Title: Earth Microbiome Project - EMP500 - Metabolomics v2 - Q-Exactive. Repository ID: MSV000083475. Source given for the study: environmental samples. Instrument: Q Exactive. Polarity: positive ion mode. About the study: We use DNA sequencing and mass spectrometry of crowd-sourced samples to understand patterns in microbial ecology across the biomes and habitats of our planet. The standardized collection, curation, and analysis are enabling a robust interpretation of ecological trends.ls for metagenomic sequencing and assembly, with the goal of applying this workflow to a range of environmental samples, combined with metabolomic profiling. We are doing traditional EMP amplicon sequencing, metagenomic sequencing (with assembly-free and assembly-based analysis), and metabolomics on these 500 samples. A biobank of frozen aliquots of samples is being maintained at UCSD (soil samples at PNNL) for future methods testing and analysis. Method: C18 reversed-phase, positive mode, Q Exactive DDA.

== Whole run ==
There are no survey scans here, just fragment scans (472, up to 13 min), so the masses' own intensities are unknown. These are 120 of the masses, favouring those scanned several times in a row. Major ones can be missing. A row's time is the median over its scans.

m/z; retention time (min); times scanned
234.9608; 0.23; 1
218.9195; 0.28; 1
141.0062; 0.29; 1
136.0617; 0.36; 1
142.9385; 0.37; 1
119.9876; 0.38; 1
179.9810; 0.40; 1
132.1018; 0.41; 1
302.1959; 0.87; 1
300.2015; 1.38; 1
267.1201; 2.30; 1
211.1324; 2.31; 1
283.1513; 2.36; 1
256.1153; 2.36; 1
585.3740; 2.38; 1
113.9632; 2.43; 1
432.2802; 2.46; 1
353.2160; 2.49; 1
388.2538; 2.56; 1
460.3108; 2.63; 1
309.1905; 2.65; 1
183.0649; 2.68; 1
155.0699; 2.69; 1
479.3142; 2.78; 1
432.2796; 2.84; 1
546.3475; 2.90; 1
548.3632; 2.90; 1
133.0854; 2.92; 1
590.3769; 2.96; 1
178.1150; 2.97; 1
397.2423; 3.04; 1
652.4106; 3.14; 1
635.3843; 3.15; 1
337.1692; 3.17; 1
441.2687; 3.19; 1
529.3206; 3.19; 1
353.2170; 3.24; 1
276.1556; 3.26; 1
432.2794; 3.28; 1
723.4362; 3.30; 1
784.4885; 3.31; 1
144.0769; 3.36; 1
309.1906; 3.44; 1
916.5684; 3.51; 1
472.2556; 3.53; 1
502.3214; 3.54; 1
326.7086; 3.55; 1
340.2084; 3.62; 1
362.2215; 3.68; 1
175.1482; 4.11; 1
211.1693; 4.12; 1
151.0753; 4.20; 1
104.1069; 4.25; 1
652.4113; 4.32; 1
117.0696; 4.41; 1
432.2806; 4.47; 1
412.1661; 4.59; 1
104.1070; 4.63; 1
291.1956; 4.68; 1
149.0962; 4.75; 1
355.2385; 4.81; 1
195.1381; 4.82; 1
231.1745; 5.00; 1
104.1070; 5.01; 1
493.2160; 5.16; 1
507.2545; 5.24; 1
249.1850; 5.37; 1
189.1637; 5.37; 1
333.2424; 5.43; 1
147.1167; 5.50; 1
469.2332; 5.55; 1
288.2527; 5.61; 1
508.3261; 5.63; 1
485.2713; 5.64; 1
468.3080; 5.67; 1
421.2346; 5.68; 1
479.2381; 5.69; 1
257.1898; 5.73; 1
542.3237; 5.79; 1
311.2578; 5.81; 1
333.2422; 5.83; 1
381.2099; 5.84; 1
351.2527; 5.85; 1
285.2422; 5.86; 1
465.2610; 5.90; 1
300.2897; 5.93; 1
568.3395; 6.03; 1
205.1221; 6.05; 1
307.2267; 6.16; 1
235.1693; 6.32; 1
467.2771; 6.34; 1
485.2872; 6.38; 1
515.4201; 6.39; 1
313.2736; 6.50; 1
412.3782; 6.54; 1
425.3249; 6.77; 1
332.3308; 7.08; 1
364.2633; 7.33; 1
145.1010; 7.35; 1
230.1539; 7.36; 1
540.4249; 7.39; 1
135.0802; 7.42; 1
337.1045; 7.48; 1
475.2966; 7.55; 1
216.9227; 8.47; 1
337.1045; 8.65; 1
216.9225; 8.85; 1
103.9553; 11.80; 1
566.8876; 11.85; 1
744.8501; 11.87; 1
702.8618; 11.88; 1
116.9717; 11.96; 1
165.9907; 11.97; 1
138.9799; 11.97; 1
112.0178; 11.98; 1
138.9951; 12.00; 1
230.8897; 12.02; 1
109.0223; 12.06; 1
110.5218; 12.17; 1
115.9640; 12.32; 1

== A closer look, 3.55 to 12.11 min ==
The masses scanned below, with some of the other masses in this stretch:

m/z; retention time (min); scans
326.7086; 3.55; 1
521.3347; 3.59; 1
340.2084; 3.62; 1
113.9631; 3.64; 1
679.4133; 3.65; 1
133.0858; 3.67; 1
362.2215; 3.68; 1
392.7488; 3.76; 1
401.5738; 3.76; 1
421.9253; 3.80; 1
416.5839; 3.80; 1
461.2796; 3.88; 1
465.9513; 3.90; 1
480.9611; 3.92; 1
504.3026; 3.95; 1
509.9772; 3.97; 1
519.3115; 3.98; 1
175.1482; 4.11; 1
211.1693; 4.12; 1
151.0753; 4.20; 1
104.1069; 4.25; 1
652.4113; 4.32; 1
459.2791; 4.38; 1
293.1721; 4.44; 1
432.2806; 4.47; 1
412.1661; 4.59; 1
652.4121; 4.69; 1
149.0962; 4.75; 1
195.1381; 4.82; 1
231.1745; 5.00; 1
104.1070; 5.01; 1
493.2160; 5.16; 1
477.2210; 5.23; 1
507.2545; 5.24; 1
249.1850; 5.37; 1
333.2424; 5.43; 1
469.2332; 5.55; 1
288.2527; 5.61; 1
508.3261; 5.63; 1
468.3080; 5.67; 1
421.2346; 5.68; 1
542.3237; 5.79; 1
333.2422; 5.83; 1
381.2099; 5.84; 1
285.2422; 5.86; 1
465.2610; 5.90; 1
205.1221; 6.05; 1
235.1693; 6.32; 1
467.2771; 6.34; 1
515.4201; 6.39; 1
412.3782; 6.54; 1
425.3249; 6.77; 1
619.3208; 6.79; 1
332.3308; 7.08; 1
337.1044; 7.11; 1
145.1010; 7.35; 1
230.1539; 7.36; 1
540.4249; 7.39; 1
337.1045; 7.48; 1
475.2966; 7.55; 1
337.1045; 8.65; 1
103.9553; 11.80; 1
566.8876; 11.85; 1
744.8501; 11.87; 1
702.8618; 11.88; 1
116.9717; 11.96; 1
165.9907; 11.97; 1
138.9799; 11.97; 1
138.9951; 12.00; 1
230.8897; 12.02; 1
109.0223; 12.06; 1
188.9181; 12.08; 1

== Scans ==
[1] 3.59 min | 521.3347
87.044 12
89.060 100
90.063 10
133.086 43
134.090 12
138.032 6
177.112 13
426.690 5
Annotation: [M+NH4]+ of C22H46O12, probably undecaethylene glycol, OCCOCCOCCOCCOCCOCCOCCOCCOCCOCCOCCO. What was isolated is the M+1 isotope of that ion. Estimated probability 0.75.

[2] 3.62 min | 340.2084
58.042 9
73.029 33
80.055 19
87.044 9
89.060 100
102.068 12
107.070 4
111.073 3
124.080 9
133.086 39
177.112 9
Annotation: Small ions: 133.086 C6H13O3+, 89.060 C4H9O2+, 87.044 C4H7O2+, 73.029 C3H5O2+. Often a marker: 133.086 (polyethylene glycol unit), 89.060 (polyethylene glycol unit); isomers are possible.

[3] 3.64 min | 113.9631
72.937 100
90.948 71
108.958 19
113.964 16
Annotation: Likely iron adduct ion: FeC2H4NO+. Estimated probability 0.97.

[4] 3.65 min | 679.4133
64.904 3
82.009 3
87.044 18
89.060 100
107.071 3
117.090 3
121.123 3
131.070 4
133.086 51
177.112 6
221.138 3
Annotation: [M+H]+ of C30H62O16, probably HO-PEG15-OH, OCCOCCOCCOCCOCCOCCOCCOCCOCCOCCOCCOCCOCCOCCOCCO. Estimated probability 0.85. Likely class: Organooxygen compounds.
Ranked candidates for C30H62O16 [M+H]+:
- HO-PEG15-OH, OCCOCCOCCOCCOCCOCCOCCOCCOCCOCCOCCOCCOCCOCCOCCO (0.85)
- none of these (0.15)
Peak formulas, by exact mass:
- 177.112: C8H17O4+ (*CCOCCOCCOCCO)
- 133.086: C6H13O3+ (*CCOCCOCCO)
- 131.070: C6H11O3+
- 89.060: C4H9O2+ (*CCOCCO)
- 87.044: C4H7O2+

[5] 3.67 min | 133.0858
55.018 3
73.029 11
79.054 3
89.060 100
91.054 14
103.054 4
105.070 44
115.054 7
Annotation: The ion is C6H13O3+. Estimated probability 0.99.
Peak formulas, by exact mass:
- 89.060: C4H9O2+ (C2H4O lost)
- 73.029: C3H5O2+ (C3H8O lost)

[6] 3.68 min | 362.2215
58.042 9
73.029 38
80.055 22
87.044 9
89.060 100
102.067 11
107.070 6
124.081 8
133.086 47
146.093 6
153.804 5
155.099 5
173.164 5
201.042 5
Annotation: Small ions: 133.086 C6H13O3+, 107.070 C4H11O3+, 89.060 C4H9O2+, 87.044 C4H7O2+, 73.029 C3H5O2+. Often a marker: 133.086 (polyethylene glycol unit), 89.060 (polyethylene glycol unit); isomers are possible.

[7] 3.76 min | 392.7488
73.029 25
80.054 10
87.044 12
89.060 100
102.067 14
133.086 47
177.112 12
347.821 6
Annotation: Small ions: 133.086 C6H13O3+, 89.060 C4H9O2+, 87.044 C4H7O2+, 73.029 C3H5O2+. Often a marker: 133.086 (polyethylene glycol unit), 89.060 (polyethylene glycol unit); isomers are possible.

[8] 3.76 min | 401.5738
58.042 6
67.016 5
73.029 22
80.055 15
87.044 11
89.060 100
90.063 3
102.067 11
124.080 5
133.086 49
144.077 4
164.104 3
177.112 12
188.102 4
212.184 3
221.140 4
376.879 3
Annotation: Small ions: 133.086 C6H13O3+, 89.060 C4H9O2+, 87.044 C4H7O2+, 73.029 C3H5O2+. Often a marker: 133.086 (polyethylene glycol unit), 89.060 (polyethylene glycol unit); isomers are possible.

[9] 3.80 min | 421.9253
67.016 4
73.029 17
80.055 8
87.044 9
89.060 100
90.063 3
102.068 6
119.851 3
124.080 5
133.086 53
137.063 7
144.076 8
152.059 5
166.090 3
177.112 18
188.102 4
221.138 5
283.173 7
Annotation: Small ions: 144.076 C5H10N3O2+, 133.086 C6H13O3+, 89.060 C4H9O2+, 87.044 C4H7O2+, 73.029 C3H5O2+. Often a marker: 133.086 (polyethylene glycol unit), 89.060 (polyethylene glycol unit); isomers are possible.

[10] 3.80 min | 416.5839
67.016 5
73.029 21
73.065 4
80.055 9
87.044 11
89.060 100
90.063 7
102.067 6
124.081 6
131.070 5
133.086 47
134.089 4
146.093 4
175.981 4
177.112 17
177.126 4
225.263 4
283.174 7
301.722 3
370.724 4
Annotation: Small ions: 133.086 C6H13O3+, 131.070 C6H11O3+, 89.060 C4H9O2+, 87.044 C4H7O2+, 73.029 C3H5O2+. Often a marker: 133.086 (polyethylene glycol unit), 89.060 (polyethylene glycol unit); isomers are possible.

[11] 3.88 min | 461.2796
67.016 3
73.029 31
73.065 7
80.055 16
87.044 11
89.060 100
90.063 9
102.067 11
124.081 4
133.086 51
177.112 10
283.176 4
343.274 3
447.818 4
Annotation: Likely formula C19H38O11 ([M+NH4]+, ion C19H42NO11+). What was isolated is the M+1 isotope of that ion. Estimated probability 0.81.

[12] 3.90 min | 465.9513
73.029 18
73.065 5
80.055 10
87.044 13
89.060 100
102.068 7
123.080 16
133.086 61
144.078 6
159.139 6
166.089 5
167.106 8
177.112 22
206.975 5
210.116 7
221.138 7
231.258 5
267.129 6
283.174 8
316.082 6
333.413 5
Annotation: Small ions: 133.086 C6H13O3+, 123.080 C8H11O+, 89.060 C4H9O2+, 87.044 C4H7O2+, 73.065 C4H9O+, 73.029 C3H5O2+. Often a marker: 133.086 (polyethylene glycol unit), 89.060 (polyethylene glycol unit); isomers are possible.

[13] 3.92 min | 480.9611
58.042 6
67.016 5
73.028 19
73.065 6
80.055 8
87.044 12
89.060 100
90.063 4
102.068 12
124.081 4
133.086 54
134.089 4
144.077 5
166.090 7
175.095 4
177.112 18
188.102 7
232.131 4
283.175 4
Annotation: Small ions: 133.086 C6H13O3+, 89.060 C4H9O2+, 87.044 C4H7O2+, 73.065 C4H9O+, 73.028 C3H5O2+. Often a marker: 133.086 (polyethylene glycol unit), 89.060 (polyethylene glycol unit); isomers are possible.

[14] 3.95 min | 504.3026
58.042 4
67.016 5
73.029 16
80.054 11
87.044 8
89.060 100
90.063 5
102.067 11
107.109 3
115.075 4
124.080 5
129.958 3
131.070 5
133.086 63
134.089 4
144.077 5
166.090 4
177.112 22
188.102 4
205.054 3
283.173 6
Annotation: Likely formula C21H42O12 ([M+NH4]+, ion C21H46NO12+). Estimated probability 0.89. Likely class: Carboxylic acids and derivatives.
Peak formulas, by exact mass:
- 177.112: C8H17O4+
- 133.086: C6H13O3+
- 131.070: C6H11O3+
- 89.060: C4H9O2+
- 87.044: C4H7O2+
- 73.029: C3H5O2+

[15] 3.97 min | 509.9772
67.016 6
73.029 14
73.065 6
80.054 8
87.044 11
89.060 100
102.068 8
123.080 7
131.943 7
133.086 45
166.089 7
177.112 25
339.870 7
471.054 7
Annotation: Small ions: 133.086 C6H13O3+, 123.080 C8H11O+, 89.060 C4H9O2+, 87.044 C4H7O2+, 73.065 C4H9O+, 73.029 C3H5O2+. Often a marker: 133.086 (polyethylene glycol unit), 89.060 (polyethylene glycol unit); isomers are possible.

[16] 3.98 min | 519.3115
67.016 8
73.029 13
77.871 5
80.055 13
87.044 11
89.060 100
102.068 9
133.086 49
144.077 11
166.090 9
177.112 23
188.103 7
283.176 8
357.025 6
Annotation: Small ions: 144.077 C5H10N3O2+, 133.086 C6H13O3+, 89.060 C4H9O2+, 87.044 C4H7O2+, 73.029 C3H5O2+. Often a marker: 133.086 (polyethylene glycol unit), 89.060 (polyethylene glycol unit); isomers are possible.

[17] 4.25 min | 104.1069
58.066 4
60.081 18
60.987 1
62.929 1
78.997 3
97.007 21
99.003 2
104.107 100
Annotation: The ion is C5H14NO+.

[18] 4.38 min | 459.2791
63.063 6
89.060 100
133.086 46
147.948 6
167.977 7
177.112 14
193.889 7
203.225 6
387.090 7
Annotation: [M+H]+ of C20H42O11; probably decaethylene glycol, OCCOCCOCCOCCOCCOCCOCCOCCOCCOCCO or a near isomer. Estimated probability 0.86. Likely class: Organooxygen compounds.
Ranked candidates for C20H42O11 [M+H]+:
- decaethylene glycol, OCCOCCOCCOCCOCCOCCOCCOCCOCCOCCO (0.44)
- none of these (0.56)
Peak formulas, by exact mass:
- 177.112: C8H17O4+
- 133.086: C6H13O3+
- 89.060: C4H9O2+

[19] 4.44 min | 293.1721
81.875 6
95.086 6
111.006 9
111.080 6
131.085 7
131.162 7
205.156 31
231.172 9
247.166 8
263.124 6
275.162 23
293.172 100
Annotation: Likely formula C15H26O4 ([M+Na]+, ion C15H26NaO4+). Estimated probability 0.81.
Peak formulas, by exact mass:
- 293.172: precursor
- 275.162: C15H24NaO3+ (H2O lost)
- 231.172: C14H24NaO+ (CH2O3 lost)
- 205.156: C12H22NaO+ (C3H4O3 lost)
- 131.085: C10H11+
- 111.080: C7H11O+
- 111.006: C3H4NaO3+
- 95.086: C7H11+

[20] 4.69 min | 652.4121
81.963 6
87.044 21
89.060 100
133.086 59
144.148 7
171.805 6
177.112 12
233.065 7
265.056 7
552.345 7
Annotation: [M+NH4]+ of C28H58O15, probably HO-PEG14-OH, OCCOCCOCCOCCOCCOCCOCCOCCOCCOCCOCCOCCOCCOCCO. Estimated probability 0.84. Likely class: Organooxygen compounds.
Ranked candidates for C28H58O15 [M+NH4]+:
- HO-PEG14-OH, OCCOCCOCCOCCOCCOCCOCCOCCOCCOCCOCCOCCOCCOCCO (0.84)
- none of these (0.16)
Peak formulas, by exact mass:
- 233.065: C9H13O7+
- 177.112: C8H17O4+ (*CCOCCOCCOCCO)
- 133.086: C6H13O3+ (*CCOCCOCCO)
- 89.060: C4H9O2+ (*CCOCCO)
- 87.044: C4H7O2+

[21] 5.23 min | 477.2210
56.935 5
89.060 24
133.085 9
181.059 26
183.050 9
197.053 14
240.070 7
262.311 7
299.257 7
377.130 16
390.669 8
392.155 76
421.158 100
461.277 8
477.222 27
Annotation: Mass differences fit C4H8 to 421.158. Small ions: 133.085 C6H13O3+, 89.060 C4H9O2+. Often a marker: 89.060 (polyethylene glycol unit); isomers are possible. Tentative formulas, best first: C22H34N2NaO8+, score 0.10.

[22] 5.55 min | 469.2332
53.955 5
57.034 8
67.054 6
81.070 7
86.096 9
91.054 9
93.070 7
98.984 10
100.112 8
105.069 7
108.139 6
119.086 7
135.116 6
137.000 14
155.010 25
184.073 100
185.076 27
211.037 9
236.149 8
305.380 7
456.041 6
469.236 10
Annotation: Small ions: 135.116 C10H15+, 119.086 C9H11+, 105.069 C8H9+, 100.112 C6H14N+, 93.070 C7H9+, 91.054 C7H7+, 86.096 C5H12N+, 81.070 C6H9+, 67.054 C5H7+.

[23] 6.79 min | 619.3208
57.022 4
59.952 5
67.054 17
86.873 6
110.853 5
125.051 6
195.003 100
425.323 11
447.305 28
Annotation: Tentative composition C28H53NaO11P+. Another ion of the same compound would help confirm this. Estimated probability 0.75.
Peak formulas, by exact mass:
- 425.323: C23H46NaO5+
- 195.003: C3H9NaO6P+
- 67.054: C5H7+

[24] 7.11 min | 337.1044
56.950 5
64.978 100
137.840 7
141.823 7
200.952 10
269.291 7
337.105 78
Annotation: Tentative composition C18H18NaO5+. This scan alone may not settle the call. Much of the strong signal is not assigned to this ion.

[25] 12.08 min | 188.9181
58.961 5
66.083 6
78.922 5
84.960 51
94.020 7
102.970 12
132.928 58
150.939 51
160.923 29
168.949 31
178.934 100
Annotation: Likely inorganic or metal-containing ion. Estimated probability 0.80.

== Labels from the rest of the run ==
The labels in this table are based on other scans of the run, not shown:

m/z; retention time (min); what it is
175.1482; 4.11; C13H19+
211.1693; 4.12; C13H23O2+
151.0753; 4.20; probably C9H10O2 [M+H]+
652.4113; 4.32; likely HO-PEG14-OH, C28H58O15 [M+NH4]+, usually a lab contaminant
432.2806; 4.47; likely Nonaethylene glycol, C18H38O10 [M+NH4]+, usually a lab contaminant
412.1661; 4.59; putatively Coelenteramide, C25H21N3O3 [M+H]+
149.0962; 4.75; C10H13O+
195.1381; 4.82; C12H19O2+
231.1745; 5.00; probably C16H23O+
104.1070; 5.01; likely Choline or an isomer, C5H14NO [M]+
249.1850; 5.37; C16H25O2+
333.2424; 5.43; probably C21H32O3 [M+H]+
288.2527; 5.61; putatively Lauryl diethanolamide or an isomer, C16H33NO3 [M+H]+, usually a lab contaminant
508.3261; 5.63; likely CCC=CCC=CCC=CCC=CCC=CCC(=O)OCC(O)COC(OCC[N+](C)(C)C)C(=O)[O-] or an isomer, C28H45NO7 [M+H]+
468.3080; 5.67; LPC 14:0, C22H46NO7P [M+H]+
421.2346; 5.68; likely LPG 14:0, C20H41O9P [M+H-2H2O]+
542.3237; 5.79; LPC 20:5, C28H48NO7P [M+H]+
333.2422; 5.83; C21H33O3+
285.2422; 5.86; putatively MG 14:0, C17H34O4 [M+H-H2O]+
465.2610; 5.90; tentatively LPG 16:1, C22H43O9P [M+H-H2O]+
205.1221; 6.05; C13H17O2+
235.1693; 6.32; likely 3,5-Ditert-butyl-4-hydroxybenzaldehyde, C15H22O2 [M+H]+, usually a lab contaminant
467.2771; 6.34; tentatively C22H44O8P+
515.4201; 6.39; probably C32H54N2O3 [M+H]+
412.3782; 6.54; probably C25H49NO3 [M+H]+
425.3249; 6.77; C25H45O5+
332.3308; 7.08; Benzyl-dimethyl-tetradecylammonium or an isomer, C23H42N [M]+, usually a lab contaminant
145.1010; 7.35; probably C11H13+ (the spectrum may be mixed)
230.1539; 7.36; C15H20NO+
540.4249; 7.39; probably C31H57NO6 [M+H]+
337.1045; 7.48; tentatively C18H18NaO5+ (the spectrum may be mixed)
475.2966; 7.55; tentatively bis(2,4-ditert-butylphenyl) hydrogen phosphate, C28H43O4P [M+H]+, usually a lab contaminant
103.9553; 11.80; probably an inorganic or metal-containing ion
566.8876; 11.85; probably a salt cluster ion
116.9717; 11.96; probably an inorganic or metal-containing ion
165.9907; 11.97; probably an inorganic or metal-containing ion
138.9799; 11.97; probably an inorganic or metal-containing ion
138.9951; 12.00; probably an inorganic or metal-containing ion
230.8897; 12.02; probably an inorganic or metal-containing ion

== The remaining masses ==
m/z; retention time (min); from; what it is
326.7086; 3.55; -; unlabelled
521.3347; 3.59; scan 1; perhaps an isotope peak of C22H50NO12+
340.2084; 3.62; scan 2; unlabelled
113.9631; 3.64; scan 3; probably an iron adduct ion
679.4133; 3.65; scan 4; likely HO-PEG15-OH, C30H62O16 [M+H]+, usually a lab contaminant
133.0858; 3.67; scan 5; C6H13O3+
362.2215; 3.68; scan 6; unlabelled
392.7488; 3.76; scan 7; unlabelled
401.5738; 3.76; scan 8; unlabelled
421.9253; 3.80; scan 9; unlabelled
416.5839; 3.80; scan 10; unlabelled
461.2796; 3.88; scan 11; perhaps an isotope peak of C19H42NO11+
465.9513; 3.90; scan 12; unlabelled
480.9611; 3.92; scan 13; unlabelled
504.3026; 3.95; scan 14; probably C21H42O12 [M+NH4]+
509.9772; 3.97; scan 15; unlabelled
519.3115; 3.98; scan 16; unlabelled
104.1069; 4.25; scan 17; probably C5H14NO+
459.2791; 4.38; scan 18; likely decaethylene glycol or an isomer, C20H42O11 [M+H]+, usually a lab contaminant
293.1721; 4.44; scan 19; probably C15H26O4 [M+Na]+
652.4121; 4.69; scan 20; likely HO-PEG14-OH, C28H58O15 [M+NH4]+, usually a lab contaminant
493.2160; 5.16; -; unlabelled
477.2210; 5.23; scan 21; unlabelled
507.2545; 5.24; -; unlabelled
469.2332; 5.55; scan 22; unlabelled
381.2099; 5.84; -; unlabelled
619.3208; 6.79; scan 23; tentatively C28H53NaO11P+
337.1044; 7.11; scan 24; tentatively C18H18NaO5+ (the spectrum may be mixed)
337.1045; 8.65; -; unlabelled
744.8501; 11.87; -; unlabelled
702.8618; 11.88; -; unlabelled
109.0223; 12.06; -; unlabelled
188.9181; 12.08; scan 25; probably an inorganic or metal-containing ion